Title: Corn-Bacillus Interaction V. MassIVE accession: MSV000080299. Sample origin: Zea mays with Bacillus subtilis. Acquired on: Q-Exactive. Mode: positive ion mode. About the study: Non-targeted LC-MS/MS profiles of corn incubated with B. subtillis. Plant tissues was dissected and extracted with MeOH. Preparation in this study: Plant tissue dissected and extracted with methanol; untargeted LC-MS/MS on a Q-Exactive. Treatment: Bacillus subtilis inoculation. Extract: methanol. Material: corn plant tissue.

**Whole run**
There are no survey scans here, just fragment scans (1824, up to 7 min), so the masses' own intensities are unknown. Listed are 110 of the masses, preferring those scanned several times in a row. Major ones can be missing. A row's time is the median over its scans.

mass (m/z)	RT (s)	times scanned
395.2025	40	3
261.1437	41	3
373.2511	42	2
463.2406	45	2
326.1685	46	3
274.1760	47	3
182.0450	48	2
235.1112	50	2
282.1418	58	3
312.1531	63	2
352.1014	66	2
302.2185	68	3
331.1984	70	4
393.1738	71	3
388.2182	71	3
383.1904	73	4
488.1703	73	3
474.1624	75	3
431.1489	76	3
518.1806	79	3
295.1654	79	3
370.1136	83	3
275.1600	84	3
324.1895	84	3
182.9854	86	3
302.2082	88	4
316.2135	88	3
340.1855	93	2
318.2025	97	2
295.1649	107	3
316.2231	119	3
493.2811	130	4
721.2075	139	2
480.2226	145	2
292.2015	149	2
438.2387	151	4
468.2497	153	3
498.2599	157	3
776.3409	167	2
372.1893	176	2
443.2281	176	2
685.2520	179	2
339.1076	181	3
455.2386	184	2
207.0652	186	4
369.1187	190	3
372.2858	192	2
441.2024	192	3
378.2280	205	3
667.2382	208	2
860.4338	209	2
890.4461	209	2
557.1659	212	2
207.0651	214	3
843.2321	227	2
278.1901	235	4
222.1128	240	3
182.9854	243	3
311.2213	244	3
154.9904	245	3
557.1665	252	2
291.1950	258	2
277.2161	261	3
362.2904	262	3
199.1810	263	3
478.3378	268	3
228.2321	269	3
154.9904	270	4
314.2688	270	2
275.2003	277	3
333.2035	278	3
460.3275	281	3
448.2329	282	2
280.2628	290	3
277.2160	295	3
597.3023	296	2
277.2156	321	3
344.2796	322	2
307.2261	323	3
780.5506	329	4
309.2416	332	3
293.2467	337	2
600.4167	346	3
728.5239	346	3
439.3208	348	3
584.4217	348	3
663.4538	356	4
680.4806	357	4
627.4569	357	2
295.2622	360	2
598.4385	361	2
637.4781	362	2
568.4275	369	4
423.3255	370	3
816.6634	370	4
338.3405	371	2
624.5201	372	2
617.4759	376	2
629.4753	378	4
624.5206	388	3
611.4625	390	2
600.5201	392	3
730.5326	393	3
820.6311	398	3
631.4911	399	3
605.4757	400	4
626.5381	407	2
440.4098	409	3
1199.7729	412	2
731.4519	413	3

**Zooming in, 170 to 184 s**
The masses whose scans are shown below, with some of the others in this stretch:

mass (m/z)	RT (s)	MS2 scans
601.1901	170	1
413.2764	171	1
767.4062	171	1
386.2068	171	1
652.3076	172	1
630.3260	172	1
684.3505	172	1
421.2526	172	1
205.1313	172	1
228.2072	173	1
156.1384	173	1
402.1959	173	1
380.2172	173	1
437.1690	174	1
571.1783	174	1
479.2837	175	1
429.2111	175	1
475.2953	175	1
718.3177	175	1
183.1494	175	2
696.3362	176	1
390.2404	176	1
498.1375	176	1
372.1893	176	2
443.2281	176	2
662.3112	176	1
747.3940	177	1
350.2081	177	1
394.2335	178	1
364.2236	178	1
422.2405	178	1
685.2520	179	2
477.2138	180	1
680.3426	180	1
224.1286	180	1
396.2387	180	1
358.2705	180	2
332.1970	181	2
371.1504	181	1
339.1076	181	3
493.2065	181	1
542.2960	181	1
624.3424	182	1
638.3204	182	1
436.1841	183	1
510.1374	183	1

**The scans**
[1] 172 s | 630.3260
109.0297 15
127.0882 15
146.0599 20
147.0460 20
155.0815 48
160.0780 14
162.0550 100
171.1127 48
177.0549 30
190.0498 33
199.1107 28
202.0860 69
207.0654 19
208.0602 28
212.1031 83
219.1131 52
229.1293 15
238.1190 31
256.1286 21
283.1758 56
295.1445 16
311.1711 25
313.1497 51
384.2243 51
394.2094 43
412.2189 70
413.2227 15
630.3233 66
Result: Unknown.

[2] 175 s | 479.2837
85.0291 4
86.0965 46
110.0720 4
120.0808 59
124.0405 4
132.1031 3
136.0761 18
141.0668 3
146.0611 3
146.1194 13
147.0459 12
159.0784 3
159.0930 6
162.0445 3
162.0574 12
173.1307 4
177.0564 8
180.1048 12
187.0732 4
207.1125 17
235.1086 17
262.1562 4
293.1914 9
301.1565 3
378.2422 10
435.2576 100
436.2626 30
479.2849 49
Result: Low-mass fragments fit 136.0761 C8H10NO+, 120.0808 C8H10N+, 86.0965 C5H12N+. Commonly read as 136.0761 (tyrosine immonium), 120.0808 (phenylalanine immonium), 86.0965 (leucine or isoleucine immonium), though other structures fit.

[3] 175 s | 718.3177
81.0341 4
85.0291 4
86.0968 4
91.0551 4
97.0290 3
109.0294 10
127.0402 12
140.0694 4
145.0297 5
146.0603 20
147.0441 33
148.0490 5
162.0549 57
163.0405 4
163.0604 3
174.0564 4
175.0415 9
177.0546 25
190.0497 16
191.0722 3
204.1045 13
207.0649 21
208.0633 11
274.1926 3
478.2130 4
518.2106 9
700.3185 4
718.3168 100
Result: Low-mass fragments fit 109.0294 C6H5O2+, 97.0290 C5H5O2+, 91.0551 C7H7+, 86.0968 C5H12N+, 85.0291 C4H5O2+, 81.0341 C5H5O+.

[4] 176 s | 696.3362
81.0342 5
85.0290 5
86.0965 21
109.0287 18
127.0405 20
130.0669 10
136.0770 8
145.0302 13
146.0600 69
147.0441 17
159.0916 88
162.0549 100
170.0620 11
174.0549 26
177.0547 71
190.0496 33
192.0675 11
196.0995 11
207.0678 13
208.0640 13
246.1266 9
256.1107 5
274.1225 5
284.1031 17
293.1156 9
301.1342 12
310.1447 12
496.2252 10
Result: Low-mass fragments fit 159.0916 C10H11N2+, 86.0965 C5H12N+, 81.0342 C5H5O+. Commonly read as 159.0916 (tryptophan immonium), 86.0965 (leucine or isoleucine immonium), though other structures fit.

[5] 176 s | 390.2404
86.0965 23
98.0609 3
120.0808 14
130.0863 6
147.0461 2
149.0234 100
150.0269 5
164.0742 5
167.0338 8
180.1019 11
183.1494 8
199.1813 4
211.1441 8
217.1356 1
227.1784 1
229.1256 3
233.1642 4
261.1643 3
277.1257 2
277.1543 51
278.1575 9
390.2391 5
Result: Low-mass fragments fit 120.0808 C8H10N+, 86.0965 C5H12N+. Commonly read as 86.0965 (leucine or isoleucine immonium), though other structures fit.

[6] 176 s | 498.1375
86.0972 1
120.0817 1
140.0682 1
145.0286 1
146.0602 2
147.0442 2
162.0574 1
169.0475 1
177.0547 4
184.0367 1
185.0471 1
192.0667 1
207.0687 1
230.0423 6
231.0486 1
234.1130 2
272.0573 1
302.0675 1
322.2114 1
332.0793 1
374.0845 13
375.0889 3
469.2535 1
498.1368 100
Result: Formula candidates: C23H25NNaO10+, score 0.26. Low-mass fragments fit 86.0972 C5H12N+.

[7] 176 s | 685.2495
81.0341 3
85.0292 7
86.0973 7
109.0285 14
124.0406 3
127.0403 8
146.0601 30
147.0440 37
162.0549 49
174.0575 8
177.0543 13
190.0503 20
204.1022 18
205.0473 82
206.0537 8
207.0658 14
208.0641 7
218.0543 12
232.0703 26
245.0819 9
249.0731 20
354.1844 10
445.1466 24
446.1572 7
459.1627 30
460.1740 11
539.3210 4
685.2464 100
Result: Low-mass fragments fit 86.0973 C5H12N+, 85.0292 C4H5O2+.

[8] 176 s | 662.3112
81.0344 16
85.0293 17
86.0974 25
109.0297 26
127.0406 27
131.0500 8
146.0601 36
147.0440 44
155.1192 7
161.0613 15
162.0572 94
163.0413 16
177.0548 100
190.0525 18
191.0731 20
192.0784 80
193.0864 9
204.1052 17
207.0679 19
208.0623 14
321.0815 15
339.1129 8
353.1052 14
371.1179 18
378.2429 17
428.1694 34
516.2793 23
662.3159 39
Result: Low-mass fragments fit 86.0974 C5H12N+, 85.0293 C4H5O2+, 81.0344 C5H5O+. Commonly read as 86.0974 (leucine or isoleucine immonium), though other structures fit.

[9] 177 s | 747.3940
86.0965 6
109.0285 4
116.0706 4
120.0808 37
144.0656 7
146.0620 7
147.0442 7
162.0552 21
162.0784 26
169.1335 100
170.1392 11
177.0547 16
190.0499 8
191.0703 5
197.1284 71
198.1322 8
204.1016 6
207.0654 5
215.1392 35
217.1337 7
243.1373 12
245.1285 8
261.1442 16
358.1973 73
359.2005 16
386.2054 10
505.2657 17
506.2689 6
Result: Low-mass fragments fit 144.0656 C6H10NO3+, 120.0808 C8H10N+, 86.0965 C5H12N+. Commonly read as 120.0808 (phenylalanine immonium), though other structures fit.

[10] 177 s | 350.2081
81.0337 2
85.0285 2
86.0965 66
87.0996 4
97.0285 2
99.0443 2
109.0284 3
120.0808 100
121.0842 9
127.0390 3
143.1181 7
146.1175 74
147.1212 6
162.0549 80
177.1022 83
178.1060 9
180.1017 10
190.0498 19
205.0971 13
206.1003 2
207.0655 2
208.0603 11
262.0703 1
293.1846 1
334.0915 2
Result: Ion C18H28N3O4+, likely [M+H]+ of C18H27N3O4; structure open. (p = 0.80).
Peaks: 208.0603 C10H10NO4+; 205.0971 C11H13N2O2+; 190.0498 C10H8NO3+; 180.1017 C10H14NO2+; 177.1022 C10H13N2O+; 162.0549 C9H8NO2+; 146.1175 C7H16NO2+; 143.1181 C7H15N2O+; 120.0808 C8H10N+; 86.0965 C5H12N+
Structure candidates for C18H27N3O4 [M+H]+, most likely first: COC(=O)C(CC(C)C)NC(=O)C(Cc1ccccc1)NC(=O)CN, p=25%; none of these, p=75%

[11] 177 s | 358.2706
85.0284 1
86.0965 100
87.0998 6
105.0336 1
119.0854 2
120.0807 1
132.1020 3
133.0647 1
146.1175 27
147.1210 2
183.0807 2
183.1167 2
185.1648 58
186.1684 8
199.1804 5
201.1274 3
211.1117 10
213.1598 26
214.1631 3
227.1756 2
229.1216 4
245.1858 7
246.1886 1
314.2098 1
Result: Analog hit: H-Leu-Ile-OH | CCC(C)C(NC(=O)C(N)CC(C)C)C(=O)O | [M+H]+ | delta +113.0841 | +C6H11NO. That gives C18H35N3O4 ([M+H]+). The link is tentative.
Peaks: 245.1858 C12H25N2O3+; 199.1804 C11H23N2O+; 185.1648 C10H21N2O+; 146.1175 C7H16NO2+; 132.1020 C6H14NO2+; 120.0807 C8H10N+; 86.0965 C5H12N+

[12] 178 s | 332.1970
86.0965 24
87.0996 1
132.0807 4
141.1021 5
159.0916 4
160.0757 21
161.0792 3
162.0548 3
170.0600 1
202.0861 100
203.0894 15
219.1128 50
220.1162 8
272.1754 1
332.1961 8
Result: Tentatively COC(=O)C(Cc1c[nH]c2ccccc12)NC(=O)C(N)CC(C)C or a related isomer (C18H25N3O3, [M+H]+). (p = 0.60).
Peaks: 332.1961 precursor; 219.1128 C12H15N2O2+; 202.0861 C12H12NO2+; 160.0757 C10H10NO+; 159.0916 C10H11N2+; 141.1021 C7H13N2O+; 86.0965 C5H12N+

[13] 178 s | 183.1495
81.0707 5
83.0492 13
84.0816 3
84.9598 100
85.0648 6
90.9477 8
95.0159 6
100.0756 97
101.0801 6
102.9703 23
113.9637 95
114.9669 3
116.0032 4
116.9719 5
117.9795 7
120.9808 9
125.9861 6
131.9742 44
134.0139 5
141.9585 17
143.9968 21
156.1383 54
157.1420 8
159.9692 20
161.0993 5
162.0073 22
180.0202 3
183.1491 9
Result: The ion is C10H19N2O+. This scan alone may not settle the call. Much of the strong signal is not assigned to this ion.

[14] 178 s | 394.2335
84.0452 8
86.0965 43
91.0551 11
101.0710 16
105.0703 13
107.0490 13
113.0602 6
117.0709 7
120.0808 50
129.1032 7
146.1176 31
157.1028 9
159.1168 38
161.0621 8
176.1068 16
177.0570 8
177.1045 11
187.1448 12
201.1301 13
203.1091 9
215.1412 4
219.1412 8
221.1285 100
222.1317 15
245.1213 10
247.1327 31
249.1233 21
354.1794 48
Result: Tentative composition C20H32N3O5+. (p = 0.59).
Peaks: 249.1233 C13H17N2O3+; 247.1327 C15H19O3+; 221.1285 C12H17N2O2+; 187.1448 C9H19N2O2+; 176.1068 C11H14NO+; 159.1168 C12H15+; 146.1176 C7H16NO2+; 129.1032 C6H13N2O+; 120.0808 C8H10N+; 117.0709 C9H9+; 113.0602 C6H9O2+; 107.0490 C7H7O+; 105.0703 C8H9+; 101.0710 C4H9N2O+; 91.0551 C7H7+; 86.0965 C5H12N+; 84.0452 C4H6NO+
Structure candidates for C20H31N3O5 [M+H]+, most likely first: COC(=O)C(CC(C)C)NC(=O)C(C)NC(=O)C(O)C(N)c1ccc(C)cc1, p=21%; COC(=O)C(CC(C)C)NC(=O)C(Cc1ccccc1)NC(=O)C(N)C(C)O (in silico), p=3%; none of these, p=76%

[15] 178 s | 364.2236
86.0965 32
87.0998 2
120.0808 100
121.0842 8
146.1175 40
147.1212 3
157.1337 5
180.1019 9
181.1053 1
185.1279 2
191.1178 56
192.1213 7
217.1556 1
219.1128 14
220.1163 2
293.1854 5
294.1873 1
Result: Ion C19H30N3O4+, likely [M+H]+ of C19H29N3O4; structure open. (p = 0.99). Likely class: Polypeptides.
Peaks: 293.1854 C16H25N2O3+ (loss of C3H5NO); 219.1128 C12H15N2O2+; 191.1178 C11H15N2O+; 180.1019 C10H14NO2+; 157.1337 C8H17N2O+; 146.1175 C7H16NO2+; 120.0808 C8H10N+; 86.0965 C5H12N+
Structure candidates for C19H29N3O4 [M+H]+, most likely first: COC(=O)C(CC(C)C)NC(=O)C(Cc1ccccc1)NC(=O)C(C)N (in silico), p=14%; none of these, p=86%

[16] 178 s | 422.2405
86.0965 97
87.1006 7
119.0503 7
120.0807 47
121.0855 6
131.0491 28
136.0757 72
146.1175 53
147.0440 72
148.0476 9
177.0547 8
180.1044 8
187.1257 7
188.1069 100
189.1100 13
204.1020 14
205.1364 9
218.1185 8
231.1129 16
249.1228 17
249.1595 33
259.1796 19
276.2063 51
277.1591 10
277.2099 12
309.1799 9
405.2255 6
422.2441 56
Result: Ion C25H32N3O3+, likely [M+H]+ of C25H31N3O3; structure open. (p = 0.92).
Peaks: 422.2441 precursor; 277.1591 C20H21O+; 276.2063 C16H26N3O+; 259.1796 C16H23N2O+; 249.1595 C14H21N2O2+; 249.1228 C13H17N2O3+; 231.1129 C13H15N2O2+; 218.1185 C13H16NO2+; 204.1020 C12H14NO2+; 188.1069 C12H14NO+; 177.0547 C10H9O3+; 147.0440 C9H7O2+; 146.1175 C7H16NO2+; 136.0757 C8H10NO+; 131.0491 C9H7O+; 120.0807 C8H10N+; 86.0965 C5H12N+

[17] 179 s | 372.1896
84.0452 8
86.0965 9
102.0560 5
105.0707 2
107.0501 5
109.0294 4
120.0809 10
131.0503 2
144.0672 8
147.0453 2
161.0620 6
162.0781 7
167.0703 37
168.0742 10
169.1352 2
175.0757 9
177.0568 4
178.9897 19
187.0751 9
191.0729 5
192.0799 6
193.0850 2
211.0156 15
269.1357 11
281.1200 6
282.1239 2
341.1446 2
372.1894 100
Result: Elutes with scan 10, and together they fit one molecule, C18H27N3O4, as [M+H]+ there and [M+Na]+ here. From this scan alone: Low-mass fragments fit 120.0809 C8H10N+, 109.0294 C6H5O2+, 107.0501 C7H7O+, 105.0707 C8H9+, 102.0560 C4H8NO2+, 86.0965 C5H12N+, 84.0452 C4H6NO+. Commonly read as 120.0809 (phenylalanine immonium), 86.0965 (leucine or isoleucine immonium), 84.0452 (glutamate or glutamine fragment), though other structures fit.

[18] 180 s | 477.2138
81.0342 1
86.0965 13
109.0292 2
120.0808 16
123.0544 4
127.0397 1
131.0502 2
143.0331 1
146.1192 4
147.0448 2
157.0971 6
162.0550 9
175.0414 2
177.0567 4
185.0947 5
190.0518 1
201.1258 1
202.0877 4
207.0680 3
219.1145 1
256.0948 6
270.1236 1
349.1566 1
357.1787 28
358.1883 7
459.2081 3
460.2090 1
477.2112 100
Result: Low-mass fragments fit 120.0808 C8H10N+, 109.0292 C6H5O2+, 86.0965 C5H12N+. Commonly read as 120.0808 (phenylalanine immonium), 86.0965 (leucine or isoleucine immonium), though other structures fit.

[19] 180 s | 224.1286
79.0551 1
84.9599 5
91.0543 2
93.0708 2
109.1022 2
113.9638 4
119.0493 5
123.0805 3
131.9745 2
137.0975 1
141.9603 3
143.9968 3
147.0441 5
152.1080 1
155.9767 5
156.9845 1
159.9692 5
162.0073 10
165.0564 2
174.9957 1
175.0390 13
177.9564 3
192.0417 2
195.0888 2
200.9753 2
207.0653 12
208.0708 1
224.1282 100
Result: Tentative composition C12H18NO3+. This spectrum alone may not be enough to confirm it.

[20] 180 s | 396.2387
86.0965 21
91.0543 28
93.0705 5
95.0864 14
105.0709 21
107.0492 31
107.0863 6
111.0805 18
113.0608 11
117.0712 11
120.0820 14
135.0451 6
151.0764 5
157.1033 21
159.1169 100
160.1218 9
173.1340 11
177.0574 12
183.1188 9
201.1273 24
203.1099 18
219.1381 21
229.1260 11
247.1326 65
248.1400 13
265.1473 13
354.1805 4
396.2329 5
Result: Low-mass fragments fit 159.1169 C12H15+, 151.0764 C9H11O2+, 113.0608 C6H9O2+, 107.0863 C8H11+, 105.0709 C8H9+, 95.0864 C7H11+, 93.0705 C7H9+, 91.0543 C7H7+, 86.0965 C5H12N+. Commonly read as 91.0543 (benzyl or tropylium), 86.0965 (leucine or isoleucine immonium), though other structures fit.

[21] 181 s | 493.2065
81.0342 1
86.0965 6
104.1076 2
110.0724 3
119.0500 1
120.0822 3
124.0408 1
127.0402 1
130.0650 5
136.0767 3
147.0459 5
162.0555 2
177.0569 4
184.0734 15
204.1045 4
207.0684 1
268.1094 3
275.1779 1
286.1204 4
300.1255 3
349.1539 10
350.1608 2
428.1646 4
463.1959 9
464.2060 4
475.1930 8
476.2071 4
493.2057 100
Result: Formula candidates: C24H28F3N4O4+, score 0.22. Losses from the precursor: CH2O to 463.1959. Low-mass fragments fit 136.0767 C8H10NO+, 130.0650 C9H8N+, 104.1076 C5H14NO+, 86.0965 C5H12N+, 81.0342 C5H5O+. Commonly read as 136.0767 (tyrosine immonium), 130.0650 (indole methylene), though other structures fit.

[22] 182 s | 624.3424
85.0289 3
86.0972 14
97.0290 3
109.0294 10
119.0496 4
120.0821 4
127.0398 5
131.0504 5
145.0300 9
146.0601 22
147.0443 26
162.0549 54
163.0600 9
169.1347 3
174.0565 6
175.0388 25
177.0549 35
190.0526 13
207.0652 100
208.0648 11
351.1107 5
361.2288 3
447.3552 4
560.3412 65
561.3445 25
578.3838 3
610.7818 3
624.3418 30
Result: Low-mass fragments fit 127.0398 C6H7O3+, 109.0294 C6H5O2+, 86.0972 C5H12N+.

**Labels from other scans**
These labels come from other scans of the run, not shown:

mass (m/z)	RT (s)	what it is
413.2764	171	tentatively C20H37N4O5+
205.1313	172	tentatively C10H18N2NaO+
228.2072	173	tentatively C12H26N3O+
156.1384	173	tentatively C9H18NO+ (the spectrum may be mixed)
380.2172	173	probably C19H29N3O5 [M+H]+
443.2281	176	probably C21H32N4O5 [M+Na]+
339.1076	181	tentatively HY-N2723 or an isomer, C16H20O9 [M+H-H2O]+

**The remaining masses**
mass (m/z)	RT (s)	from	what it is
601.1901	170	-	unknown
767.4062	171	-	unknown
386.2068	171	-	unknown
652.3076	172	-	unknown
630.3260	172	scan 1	unknown
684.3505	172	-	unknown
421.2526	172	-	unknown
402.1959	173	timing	probably [M+Na]+ of the molecule that gives 380.2172 (C19H29N3O5)
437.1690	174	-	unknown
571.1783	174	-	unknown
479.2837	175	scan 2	unknown
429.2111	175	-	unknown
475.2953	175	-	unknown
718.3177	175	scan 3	unknown
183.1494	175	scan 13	probably C10H19N2O+ (the spectrum may be mixed)
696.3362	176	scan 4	unknown
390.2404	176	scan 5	unknown
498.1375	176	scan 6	unknown
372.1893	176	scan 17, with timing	probably [M+Na]+ of the molecule that gives 350.2081 (C18H27N3O4)
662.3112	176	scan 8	unknown
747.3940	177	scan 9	unknown
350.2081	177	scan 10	probably C18H27N3O4 [M+H]+
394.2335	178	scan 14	tentatively C20H32N3O5+
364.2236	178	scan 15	probably C19H29N3O4 [M+H]+
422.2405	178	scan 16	probably C25H31N3O3 [M+H]+
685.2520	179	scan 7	unknown
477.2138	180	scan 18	unknown
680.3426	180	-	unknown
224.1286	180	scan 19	tentatively C12H18NO3+
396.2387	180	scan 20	unknown
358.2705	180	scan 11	probably C18H35N3O4 [M+H]+
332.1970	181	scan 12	tentatively COC(=O)C(Cc1c[nH]c2ccccc12)NC(=O)C(N)CC(C)C or an isomer, C18H25N3O3 [M+H]+
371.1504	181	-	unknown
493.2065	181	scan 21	unknown
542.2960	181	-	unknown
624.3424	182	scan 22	unknown
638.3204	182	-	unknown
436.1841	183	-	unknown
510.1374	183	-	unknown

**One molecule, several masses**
- At 173 s, 2 masses probably come from one molecule, C19H29N3O5: 380.2172 [M+H]+ and 402.1959 [M+Na]+.
- At 177 s, 2 masses probably come from one molecule, C18H27N3O4: 350.2081 [M+H]+ and 372.1893 [M+Na]+.